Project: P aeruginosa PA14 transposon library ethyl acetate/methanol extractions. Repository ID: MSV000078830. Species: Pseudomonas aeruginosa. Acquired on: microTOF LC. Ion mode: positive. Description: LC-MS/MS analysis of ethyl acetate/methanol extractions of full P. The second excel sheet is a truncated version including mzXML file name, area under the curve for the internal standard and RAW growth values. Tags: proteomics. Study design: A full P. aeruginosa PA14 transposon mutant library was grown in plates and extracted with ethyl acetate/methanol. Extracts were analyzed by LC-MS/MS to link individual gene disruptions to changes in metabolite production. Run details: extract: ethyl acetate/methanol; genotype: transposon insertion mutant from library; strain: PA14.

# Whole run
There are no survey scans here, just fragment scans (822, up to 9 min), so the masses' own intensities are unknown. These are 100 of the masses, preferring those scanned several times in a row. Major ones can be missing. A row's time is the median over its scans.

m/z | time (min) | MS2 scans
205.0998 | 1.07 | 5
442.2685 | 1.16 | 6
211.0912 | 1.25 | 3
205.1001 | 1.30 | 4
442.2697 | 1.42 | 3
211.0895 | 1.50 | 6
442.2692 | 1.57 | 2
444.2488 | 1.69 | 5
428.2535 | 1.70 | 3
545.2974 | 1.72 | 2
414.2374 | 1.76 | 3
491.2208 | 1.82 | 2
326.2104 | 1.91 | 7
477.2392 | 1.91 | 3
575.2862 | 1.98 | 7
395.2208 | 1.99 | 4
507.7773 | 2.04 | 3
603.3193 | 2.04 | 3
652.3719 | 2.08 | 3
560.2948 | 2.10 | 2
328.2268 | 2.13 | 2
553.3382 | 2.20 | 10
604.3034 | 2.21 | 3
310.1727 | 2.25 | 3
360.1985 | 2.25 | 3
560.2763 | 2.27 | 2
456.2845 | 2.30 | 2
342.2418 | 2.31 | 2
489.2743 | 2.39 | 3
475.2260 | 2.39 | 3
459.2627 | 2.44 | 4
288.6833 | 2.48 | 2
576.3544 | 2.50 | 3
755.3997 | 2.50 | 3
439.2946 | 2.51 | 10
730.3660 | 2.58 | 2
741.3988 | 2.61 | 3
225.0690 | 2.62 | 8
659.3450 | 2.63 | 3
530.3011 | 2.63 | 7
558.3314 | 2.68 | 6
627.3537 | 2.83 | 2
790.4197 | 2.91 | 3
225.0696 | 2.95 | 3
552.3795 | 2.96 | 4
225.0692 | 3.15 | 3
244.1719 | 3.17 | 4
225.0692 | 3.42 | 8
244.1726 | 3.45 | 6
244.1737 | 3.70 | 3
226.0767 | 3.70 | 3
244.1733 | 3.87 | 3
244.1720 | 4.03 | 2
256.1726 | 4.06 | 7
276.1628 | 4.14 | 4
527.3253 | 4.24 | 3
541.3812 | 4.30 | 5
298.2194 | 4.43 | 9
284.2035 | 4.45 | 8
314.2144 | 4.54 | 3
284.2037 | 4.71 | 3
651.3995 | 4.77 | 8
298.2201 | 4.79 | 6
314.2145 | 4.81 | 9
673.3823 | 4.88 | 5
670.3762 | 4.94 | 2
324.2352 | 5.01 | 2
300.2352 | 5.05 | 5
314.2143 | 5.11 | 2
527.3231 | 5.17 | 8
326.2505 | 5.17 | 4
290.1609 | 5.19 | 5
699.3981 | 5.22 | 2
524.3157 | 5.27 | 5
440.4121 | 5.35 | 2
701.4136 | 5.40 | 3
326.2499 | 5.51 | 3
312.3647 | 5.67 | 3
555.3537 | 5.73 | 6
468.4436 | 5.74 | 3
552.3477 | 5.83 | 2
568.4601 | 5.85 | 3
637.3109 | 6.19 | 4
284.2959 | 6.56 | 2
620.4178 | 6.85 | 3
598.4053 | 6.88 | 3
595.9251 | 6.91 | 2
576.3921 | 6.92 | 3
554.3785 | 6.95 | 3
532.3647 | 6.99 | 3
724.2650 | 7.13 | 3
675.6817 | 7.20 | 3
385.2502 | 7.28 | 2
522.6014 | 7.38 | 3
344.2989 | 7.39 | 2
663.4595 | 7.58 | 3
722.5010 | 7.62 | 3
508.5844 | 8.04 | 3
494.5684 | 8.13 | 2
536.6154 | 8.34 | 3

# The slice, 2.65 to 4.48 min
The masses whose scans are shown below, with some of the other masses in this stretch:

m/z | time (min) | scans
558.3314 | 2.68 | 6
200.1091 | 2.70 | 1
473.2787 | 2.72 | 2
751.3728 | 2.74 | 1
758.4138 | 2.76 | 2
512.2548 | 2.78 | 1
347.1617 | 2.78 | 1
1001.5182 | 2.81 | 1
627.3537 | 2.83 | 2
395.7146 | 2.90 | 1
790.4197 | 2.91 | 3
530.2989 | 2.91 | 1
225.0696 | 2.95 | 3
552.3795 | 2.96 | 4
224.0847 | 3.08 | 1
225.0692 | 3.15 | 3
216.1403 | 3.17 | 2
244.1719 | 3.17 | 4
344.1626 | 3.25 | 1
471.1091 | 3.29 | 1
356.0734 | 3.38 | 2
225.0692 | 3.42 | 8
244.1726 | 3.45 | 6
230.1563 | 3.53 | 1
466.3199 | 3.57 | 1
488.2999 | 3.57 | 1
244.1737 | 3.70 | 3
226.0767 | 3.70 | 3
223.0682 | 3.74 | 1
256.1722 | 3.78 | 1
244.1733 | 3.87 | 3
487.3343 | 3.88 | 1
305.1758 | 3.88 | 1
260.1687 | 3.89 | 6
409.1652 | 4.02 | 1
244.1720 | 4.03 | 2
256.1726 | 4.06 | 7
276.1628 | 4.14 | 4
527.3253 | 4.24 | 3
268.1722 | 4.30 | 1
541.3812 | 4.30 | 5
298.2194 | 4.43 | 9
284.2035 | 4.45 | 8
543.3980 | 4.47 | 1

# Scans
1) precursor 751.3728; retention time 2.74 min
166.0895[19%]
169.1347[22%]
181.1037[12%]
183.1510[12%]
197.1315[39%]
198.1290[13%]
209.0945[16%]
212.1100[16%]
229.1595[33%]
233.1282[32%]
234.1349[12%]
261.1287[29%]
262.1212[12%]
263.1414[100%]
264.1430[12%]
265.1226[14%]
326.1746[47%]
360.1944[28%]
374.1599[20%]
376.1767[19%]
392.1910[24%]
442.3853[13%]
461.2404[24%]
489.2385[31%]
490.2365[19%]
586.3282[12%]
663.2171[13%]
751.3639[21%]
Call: [M+H]+ of C38H50N6O10; a weak lead is CC(C)C(NC(=O)C1CCCN1C(=O)C(N)Cc1ccc(O)cc1)C(=O)NC(CCC(=O)O)C(=O)N1CCCC1C(=O)NC(Cc1ccccc1)C(=O)O or something close to it. Confidence 0.69. Class: Carboxylic acids and derivatives. This scan alone may not settle the call.
Fragment ions:
- 751.3639: C38H51N6O10+ (precursor)
- 233.1282: C13H17N2O2+
- 229.1595: C16H21O+
- 198.1290: C14H16N+
- 197.1315: C15H17+
- 183.1510: C10H19N2O+
- 169.1347: C9H17N2O+

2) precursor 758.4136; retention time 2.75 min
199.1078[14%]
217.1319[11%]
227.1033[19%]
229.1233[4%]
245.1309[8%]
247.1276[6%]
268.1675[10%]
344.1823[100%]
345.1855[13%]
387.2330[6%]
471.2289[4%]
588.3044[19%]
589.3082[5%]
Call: C37H56N7O10+; most likely C37H55N7O10 as [M+H]+. No structure assigned. Confidence 0.85. Class: Carboxylic acids and derivatives.
Possible structures for C37H55N7O10 [M+H]+ (probability):
- CC(NC(=O)C(N)C(C)C)C(=O)N1CCCC1C(=O)NC(Cc1ccccc1)C(=O)N1CCCC1C(=O)NC(CCC(=O)O)C(=O)NC(C(=O)O)C(C)C (in silico) 22%
- not listed 78%
Fragment ions:
- 199.1078: C9H15N2O3+

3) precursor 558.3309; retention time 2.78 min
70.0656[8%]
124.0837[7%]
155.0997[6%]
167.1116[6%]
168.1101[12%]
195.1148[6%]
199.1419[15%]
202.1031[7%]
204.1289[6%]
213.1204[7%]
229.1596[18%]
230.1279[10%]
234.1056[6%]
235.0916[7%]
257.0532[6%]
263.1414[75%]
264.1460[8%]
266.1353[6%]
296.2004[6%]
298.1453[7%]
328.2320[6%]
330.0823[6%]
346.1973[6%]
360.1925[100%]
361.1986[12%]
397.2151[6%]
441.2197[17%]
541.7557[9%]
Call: C29H44N5O6+; most likely C29H43N5O6 as [M+H]+. No structure assigned. This scan alone may not settle the call. Confidence 0.90.
Fragment ions:
- 360.1925: C19H26N3O4+ (C10H18N2O2 lost)
- 330.0823: C14H12N5O5+
- 328.2320: C15H30N5O3+
- 298.1453: C18H20NO3+
- 296.2004: C20H26NO+
- 266.1353: C9H20N3O6+
- 235.0916: C8H15N2O6+
- 234.1056: C8H16N3O5+
- 230.1279: C13H16N3O+
- 229.1596: C16H21O+
- 213.1204: C5H17N4O5+
- 70.0656: C4H8N+

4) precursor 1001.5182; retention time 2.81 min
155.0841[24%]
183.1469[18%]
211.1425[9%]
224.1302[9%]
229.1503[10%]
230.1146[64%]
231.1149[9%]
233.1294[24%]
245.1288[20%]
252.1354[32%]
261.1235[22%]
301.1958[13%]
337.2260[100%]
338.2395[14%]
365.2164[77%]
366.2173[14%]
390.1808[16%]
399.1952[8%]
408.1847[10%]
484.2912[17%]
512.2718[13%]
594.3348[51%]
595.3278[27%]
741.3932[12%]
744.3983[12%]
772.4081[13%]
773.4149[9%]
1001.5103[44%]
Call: [M+H]+ of C50H68N10O12; a weak lead is CCC(C)C(NC(=O)C1CCCN1C(=O)CNC(=O)C1CCCN1C(=O)C(Cc1ccccc1)NC(=O)C1CCCN1C(=O)C(N)Cc1ccc(O)cc1)C(=O)N1CCCC1C(=O)NC(CC(N)=O)C(=O)O or something close to it. Confidence 0.51.
Possible structures for C50H68N10O12 [M+H]+ (probability):
- CCC(C)C(NC(=O)C1CCCN1C(=O)CNC(=O)C1CCCN1C(=O)C(Cc1ccccc1)NC(=O)C1CCCN1C(=O)C(N)Cc1ccc(O)cc1)C(=O)N1CCCC1C(=O)NC(CC(N)=O)C(=O)O 30%
- not listed 70%
Fragment ions:
- 1001.5103: C50H69N10O12+ (precursor)
- 233.1294: C13H17N2O2+
- 155.0841: C12H11+

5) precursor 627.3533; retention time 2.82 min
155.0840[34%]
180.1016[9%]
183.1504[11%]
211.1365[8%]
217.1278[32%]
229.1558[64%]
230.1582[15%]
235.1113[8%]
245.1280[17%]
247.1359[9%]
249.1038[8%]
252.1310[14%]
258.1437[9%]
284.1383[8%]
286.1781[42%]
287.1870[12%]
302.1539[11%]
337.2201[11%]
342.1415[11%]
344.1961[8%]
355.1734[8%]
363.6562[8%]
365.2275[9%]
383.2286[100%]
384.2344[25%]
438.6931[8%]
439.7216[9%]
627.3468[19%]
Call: C32H47N6O7+; most likely C32H46N6O7 as [M+H]+. No structure assigned. Confidence 0.75.
Possible structures for C32H46N6O7 [M+H]+ (probability):
- Isoleucine, L-prolyl-phenylalanyl-prolylglycyl-prolyl-, CCC(C)C(NC(=O)C1CCCN1C(=O)CNC(=O)C1CCCN1C(=O)C(Cc1ccccc1)NC(=O)C1CCCN1)C(=O)O 48%
- not listed 52%
Fragment ions:
- 627.3468: C32H47N6O7+ (precursor)
- 302.1539: C21H20NO+
- 252.1310: C7H18N5O5+
- 249.1038: C16H13N2O+
- 245.1280: C14H17N2O2+
- 235.1113: C17H15O+
- 229.1558: C11H21N2O3+
- 217.1278: C8H17N4O3+
- 183.1504: C10H19N2O+
- 180.1016: C10H14NO2+
- 155.0840: C12H11+

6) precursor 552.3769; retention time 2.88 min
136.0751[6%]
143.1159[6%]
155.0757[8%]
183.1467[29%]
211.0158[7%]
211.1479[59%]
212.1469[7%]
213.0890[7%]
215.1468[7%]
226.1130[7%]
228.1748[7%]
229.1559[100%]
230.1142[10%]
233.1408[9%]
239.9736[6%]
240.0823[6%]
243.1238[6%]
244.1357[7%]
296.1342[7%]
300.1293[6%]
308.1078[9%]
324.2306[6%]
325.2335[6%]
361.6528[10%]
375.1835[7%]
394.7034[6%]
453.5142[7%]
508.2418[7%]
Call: C28H50N5O6+; most likely C28H49N5O6 as [M+H]+. No structure assigned. Confidence 0.85. Class: Carboxylic acids and derivatives. This scan alone may not settle the call.
Possible structures for C28H49N5O6 [M+H]+ (probability):
- CCC(C)C(N)C(=O)N1CCCC1C(=O)NC(C(=O)N1CCCC1C(=O)NC(C(=O)O)C(C)CC)C(C)CC (in silico) 13%
- CC(C)CC(N)C(=O)N1CCCC1C(=O)NC(CC(C)C)C(=O)N1CCCC1C(=O)NC(CC(C)C)C(=O)O 4%
- not listed 83%
Fragment ions:
- 324.2306: C17H30N3O3+
- 300.1293: C11H18N5O5+
- 296.1342: C12H18N5O4+
- 244.1357: C15H18NO2+
- 240.0823: C18H10N+
- 230.1142: C9H16N3O4+
- 229.1559: C11H21N2O3+
- 228.1748: C16H22N+
- 226.1130: C5H16N5O5+
- 211.1479: C16H19+
- 136.0751: C8H10NO+

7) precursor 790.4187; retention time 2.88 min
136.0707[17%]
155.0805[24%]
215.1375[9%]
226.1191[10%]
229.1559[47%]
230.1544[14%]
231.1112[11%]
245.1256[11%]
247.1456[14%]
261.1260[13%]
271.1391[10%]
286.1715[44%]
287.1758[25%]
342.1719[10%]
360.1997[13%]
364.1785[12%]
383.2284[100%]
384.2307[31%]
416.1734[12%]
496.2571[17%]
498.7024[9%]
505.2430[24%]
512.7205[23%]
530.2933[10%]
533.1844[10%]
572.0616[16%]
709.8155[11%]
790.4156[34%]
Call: [M+H]+ of C41H55N7O9; probably CCC(C)C(NC(=O)C1CCCN1C(=O)CNC(=O)C1CCCN1C(=O)C(Cc1ccccc1)NC(=O)C1CCCN1C(=O)C(N)Cc1ccc(O)cc1)C(=O)O or a near isomer. Confidence 0.71.
Fragment ions:
- 790.4156: C41H56N7O9+ (precursor)
- 533.1844: C30H29O9+
- 287.1758: C17H23N2O2+
- 286.1715: C8H24N5O6+
- 230.1544: C15H20NO+
- 229.1559: C11H21N2O3+
- 226.1191: C10H16N3O3+
- 155.0805: C7H11N2O2+
- 136.0707: C3H10N3O3+

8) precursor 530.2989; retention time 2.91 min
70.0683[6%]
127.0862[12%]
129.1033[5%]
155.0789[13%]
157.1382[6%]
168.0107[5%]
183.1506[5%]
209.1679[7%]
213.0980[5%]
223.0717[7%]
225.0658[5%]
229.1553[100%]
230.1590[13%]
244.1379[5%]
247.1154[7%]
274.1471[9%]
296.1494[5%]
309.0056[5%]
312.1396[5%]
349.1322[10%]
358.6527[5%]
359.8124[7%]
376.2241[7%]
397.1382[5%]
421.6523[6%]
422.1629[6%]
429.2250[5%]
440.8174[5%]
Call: [M+H]+ of C27H39N5O6; a weak lead is CCC(C)C(NC(=O)C1CCCN1C(=O)CNC(=O)C1CCCN1C(=O)C(N)Cc1ccccc1)C(=O)O or something close to it. Confidence 0.52. Class: Polypeptides. This scan alone may not settle the call.
Possible structures for C27H39N5O6 [M+H]+ (probability):
- CCC(C)C(NC(=O)C1CCCN1C(=O)CNC(=O)C1CCCN1C(=O)C(N)Cc1ccccc1)C(=O)O 33%
- CC(C)CC(NC(=O)C1CCCN1C(=O)CNC(=O)C1CCCN1C(=O)C(N)Cc1ccccc1)C(=O)O (in silico) 7%
- CCC(C)C(NC(=O)C1CCCN1C(=O)C(Cc1ccccc1)NC(=O)C1CCCN1C(=O)CN)C(=O)O 3%
- not listed 57%
Fragment ions:
- 247.1154: C11H19O6+
- 244.1379: C9H18N5O3+
- 229.1553: C11H21N2O3+
- 225.0658: C13H9N2O2+
- 223.0717: C10H11N2O4+
- 213.0980: C8H13N4O3+
- 183.1506: C10H19N2O+
- 129.1033: C6H13N2O+
- 127.0862: C6H11N2O+

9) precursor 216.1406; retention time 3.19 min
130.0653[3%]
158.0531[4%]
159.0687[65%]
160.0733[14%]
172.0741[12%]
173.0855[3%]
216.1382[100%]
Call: Tentatively Pseudane V, CCCCCc1cc(=O)c2ccccc2[nH]1 (C14H17NO, [M+H]+). Confidence 0.54.
Possible structures for C14H17NO [M+H]+ (probability):
- Pseudane V, CCCCCc1cc(=O)c2ccccc2[nH]1 54%
- 2-isopentylquinoline-4-one, CC(C)CCc1cc(=O)c2ccccc2[nH]1 10%
- not listed 36%
Fragment ions:
- 216.1382: C14H18NO+ (precursor)
- 172.0741: C11H10NO+ (C3H8 lost)
- 130.0653: C9H8N+ (C5H10O lost)

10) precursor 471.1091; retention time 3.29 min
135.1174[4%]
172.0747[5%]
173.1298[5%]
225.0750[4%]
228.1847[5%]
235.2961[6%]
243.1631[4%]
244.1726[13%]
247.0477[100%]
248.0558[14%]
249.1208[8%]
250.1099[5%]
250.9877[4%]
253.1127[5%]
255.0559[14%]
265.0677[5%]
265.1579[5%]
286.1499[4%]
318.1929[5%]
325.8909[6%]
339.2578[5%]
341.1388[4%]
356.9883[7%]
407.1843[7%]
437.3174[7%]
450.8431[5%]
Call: The ion is C26H16N4NaO4+. This scan alone may not settle the call. Confidence 0.95.

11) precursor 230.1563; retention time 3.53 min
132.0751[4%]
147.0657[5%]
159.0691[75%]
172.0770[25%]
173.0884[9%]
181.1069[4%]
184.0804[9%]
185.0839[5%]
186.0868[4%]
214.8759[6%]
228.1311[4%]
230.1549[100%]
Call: C15H20NO+; most likely C15H19NO as [M+H]+. No structure assigned. Confidence 0.85.
Fragment ions:
- 230.1549: C15H20NO+ (precursor)
- 172.0770: C11H10NO+ (C4H10 lost)

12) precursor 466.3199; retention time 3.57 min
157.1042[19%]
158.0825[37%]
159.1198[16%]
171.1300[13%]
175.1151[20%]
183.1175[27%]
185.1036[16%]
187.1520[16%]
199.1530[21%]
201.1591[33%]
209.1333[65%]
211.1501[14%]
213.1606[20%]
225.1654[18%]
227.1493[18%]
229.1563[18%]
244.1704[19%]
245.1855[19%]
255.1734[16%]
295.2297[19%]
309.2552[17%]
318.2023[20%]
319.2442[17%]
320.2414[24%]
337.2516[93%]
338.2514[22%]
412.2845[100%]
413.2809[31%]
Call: [M+H]+ of C26H43NO6: glycocholic acid, CC(CCC(=O)NCC(=O)O)C1CCC2C3C(O)CC4CC(O)CCC4(C)C3CC(O)C12C, or an isomer much like it. Confidence 0.98.
Possible structures for C26H43NO6 [M+H]+ (probability):
- glycocholic acid, CC(CCC(=O)NCC(=O)O)C1CCC2C3C(O)CC4CC(O)CCC4(C)C3CC(O)C12C 46%
- CC(CCC(=O)NCC(=O)O)C1CCC2C3(O)CCC4CC(O)CCC4(C)C3CC(O)C12C 10%
- not listed 44%
Fragment ions:
- 412.2845: C26H38NO3+ (3 H2O lost)
- 337.2516: C24H33O+
- 320.2414: C16H34NO5+ (C10H10O lost)
- 309.2552: C23H33+
- 295.2297: C18H31O3+ (C8H13NO3 lost)
- 255.1734: C18H23O+
- 244.1704: C16H22NO+
- 229.1563: C16H21O+
- 225.1654: C17H21+
- 211.1501: C16H19+
- 209.1333: C16H17+
- 183.1175: C14H15+
- 158.0825: C7H12NO3+

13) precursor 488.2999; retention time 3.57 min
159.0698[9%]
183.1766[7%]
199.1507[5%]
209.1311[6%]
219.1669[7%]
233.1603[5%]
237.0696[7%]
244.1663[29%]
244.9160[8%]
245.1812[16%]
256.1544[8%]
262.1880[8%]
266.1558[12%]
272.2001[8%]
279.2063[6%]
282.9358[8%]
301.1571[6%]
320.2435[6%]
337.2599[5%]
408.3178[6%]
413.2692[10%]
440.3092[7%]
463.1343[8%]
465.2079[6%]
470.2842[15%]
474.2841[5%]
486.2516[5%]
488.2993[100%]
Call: Comes out with scan 12, and the two masses fit one molecule, C26H43NO6, as [M+H]+ there and [M+Na]+ here. So this ion is probably C26H43NNaO6+.
Possible structures for C26H43NO6 [M+Na]+ (probability):
- glycocholic acid, CC(CCC(=O)NCC(=O)O)C1CCC2C3C(O)CC4CC(O)CCC4(C)C3CC(O)C12C 14%
- not listed 86%
Fragment ions:
- 488.2993: C26H43NNaO6+ (precursor)
- 474.2841: C25H41NNaO6+ (CH2 lost)
- 470.2842: C26H41NNaO5+ (H2O lost)
- 337.2599: C17H37O6+ (C9H6NNa lost)
- 320.2435: C16H34NO5+ (C10H9NaO lost)
- 266.1558: C18H20NO+
- 244.1663: C14H23NNaO+

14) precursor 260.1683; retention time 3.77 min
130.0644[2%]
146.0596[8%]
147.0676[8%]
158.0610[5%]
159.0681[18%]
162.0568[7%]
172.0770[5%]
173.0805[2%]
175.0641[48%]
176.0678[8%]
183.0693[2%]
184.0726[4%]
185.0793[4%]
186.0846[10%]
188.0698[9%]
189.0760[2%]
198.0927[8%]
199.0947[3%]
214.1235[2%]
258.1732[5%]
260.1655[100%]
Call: Probably not a sample metabolite as such: calcium adduct ion, CaC15H26N+. Confidence 0.70.

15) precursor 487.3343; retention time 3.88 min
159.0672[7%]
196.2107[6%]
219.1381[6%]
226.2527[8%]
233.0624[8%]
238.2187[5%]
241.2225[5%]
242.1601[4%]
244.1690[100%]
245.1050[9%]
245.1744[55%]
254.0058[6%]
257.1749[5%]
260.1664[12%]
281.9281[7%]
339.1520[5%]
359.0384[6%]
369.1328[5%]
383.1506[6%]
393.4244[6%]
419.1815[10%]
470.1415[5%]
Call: Likely HHQ, CCCCCCCc1cc(=O)c2ccccc2[nH]1 (C16H21NO, [2M+H]+). Confidence 0.88. Class: Quinolines and derivatives. This ion alone may not settle the call.
Fragment ions:
- 260.1664: C16H22NO2+
- 245.1050: C17H13N2+
- 244.1690: C16H22NO+
- 238.2187: C15H28NO+
- 233.0624: C16H9O2+
- 226.2527: C15H32N+
- 219.1381: C14H19O2+

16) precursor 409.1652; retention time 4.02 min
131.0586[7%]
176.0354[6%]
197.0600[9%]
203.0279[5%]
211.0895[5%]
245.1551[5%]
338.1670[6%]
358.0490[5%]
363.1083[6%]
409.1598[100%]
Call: Best ion formula, uncertain: C22H26NaO6+. This scan alone may not settle the call.

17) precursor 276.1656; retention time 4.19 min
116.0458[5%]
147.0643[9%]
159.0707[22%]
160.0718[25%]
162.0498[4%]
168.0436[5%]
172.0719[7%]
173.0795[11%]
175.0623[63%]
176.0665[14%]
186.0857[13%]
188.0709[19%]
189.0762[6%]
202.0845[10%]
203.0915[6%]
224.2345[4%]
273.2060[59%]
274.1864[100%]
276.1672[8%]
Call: Probably not a sample metabolite as such: calcium adduct ion, CaC15H26NO+. This scan alone may not settle the call. Confidence 0.70.

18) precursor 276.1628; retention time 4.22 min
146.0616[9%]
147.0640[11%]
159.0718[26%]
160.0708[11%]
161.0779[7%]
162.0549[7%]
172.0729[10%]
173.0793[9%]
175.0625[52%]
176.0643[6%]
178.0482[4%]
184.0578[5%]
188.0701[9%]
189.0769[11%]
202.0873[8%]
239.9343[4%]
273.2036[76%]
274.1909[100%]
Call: Best ion formula, uncertain: C16H22NO3+. This scan alone may not settle the call. Some main peaks are unassigned, so the spectrum may be mixed.

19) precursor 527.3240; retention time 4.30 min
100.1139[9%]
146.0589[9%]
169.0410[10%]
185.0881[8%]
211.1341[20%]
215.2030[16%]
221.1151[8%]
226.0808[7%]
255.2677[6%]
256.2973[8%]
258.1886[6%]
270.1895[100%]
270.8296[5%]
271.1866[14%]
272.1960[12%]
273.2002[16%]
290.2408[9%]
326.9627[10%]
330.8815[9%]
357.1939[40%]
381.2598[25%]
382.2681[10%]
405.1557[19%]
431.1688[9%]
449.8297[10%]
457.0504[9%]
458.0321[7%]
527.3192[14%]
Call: Best ion formula, uncertain: C26H48NaO9+. This scan alone may not settle the call.

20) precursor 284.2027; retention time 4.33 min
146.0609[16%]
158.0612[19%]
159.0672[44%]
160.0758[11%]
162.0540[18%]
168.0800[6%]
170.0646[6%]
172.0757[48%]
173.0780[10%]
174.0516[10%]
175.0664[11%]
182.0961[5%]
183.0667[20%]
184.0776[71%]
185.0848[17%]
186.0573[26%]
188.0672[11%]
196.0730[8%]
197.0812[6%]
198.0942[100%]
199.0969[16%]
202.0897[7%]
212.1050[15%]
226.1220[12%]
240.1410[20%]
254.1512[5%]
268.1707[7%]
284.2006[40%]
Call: C19H26NO+; most likely C19H25NO as [M+H]+. No structure assigned. Confidence 0.75.
Fragment ions:
- 284.2006: C19H26NO+ (precursor)
- 268.1707: C18H22NO+ (CH4 lost)
- 254.1512: C17H20NO+ (C2H6 lost)
- 240.1410: C16H18NO+ (C3H8 lost)
- 226.1220: C15H16NO+ (C4H10 lost)
- 212.1050: C14H14NO+ (C5H12 lost)
- 184.0776: C12H10NO+ (C7H16 lost)
- 182.0961: C13H12N+ (C6H14O lost)
- 172.0757: C11H10NO+ (C8H16 lost)
- 168.0800: C12H10N+ (C7H16O lost)
- 160.0758: C10H10NO+ (C9H16 lost)
- 158.0612: C10H8NO+ (C9H18 lost)
- 146.0609: C9H8NO+ (C10H18 lost)

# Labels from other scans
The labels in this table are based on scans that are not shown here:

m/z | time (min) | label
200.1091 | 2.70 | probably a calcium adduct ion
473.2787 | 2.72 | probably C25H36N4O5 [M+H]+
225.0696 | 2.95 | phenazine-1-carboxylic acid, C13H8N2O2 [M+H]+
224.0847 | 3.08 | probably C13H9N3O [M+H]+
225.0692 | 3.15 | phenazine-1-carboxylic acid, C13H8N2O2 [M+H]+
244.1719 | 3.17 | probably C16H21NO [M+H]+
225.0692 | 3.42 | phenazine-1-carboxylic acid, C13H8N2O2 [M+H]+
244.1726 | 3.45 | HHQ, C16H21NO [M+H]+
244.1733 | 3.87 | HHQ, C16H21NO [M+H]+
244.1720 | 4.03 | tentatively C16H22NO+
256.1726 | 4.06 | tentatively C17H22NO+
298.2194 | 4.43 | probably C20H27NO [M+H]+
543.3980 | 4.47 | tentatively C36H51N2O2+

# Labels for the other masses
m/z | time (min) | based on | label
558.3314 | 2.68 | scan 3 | probably C29H43N5O6 [M+H]+
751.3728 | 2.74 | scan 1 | tentatively CC(C)C(NC(=O)C1CCCN1C(=O)C(N)Cc1ccc(O)cc1)C(=O)NC(CCC(=O)O)C(=O)N1CCCC1C(=O)NC(Cc1ccccc1)C(=O)O or an isomer, C38H50N6O10 [M+H]+
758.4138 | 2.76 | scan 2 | probably C37H55N7O10 [M+H]+
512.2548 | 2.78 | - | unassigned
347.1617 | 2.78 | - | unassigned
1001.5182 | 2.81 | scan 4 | tentatively CCC(C)C(NC(=O)C1CCCN1C(=O)CNC(=O)C1CCCN1C(=O)C(Cc1ccccc1)NC(=O)C1CCCN1C(=O)C(N)Cc1ccc(O)cc1)C(=O)N1CCCC1C(=O)NC(CC(N)=O)C(=O)O or an isomer, C50H68N10O12 [M+H]+
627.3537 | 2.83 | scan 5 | probably C32H46N6O7 [M+H]+
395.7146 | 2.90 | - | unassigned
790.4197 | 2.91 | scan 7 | likely CCC(C)C(NC(=O)C1CCCN1C(=O)CNC(=O)C1CCCN1C(=O)C(Cc1ccccc1)NC(=O)C1CCCN1C(=O)C(N)Cc1ccc(O)cc1)C(=O)O or an isomer, C41H55N7O9 [M+H]+
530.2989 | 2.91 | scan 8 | tentatively CCC(C)C(NC(=O)C1CCCN1C(=O)CNC(=O)C1CCCN1C(=O)C(N)Cc1ccccc1)C(=O)O or an isomer, C27H39N5O6 [M+H]+
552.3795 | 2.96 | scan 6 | probably C28H49N5O6 [M+H]+
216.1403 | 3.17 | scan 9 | tentatively Pseudane V, C14H17NO [M+H]+
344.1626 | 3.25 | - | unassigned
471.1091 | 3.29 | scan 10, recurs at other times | probably C26H16N4NaO4+ (perhaps background, or a peak's tail)
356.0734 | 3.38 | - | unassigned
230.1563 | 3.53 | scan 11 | probably C15H19NO [M+H]+
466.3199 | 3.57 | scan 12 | glycocholic acid or an isomer, C26H43NO6 [M+H]+
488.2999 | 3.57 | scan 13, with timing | probably [M+Na]+ of the molecule that gives 466.3199 (glycocholic acid or an isomer)
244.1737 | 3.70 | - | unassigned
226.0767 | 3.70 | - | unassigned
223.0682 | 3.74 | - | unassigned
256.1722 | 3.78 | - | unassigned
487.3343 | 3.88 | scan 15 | likely HHQ, C16H21NO [2M+H]+
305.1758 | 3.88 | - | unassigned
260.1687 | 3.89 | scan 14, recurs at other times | probably a calcium adduct ion (perhaps background, or a peak's tail)
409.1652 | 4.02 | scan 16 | tentatively C22H26NaO6+
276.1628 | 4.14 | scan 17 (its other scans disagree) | probably a calcium adduct ion
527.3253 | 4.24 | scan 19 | tentatively C26H48NaO9+
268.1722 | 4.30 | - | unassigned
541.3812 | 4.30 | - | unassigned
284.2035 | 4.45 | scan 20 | probably C19H25NO [M+H]+

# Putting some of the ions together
- At 3.57 min, 2 masses probably come from one molecule, glycocholic acid or an isomer (C26H43NO6): 466.3199 [M+H]+ and 488.2999 [M+Na]+.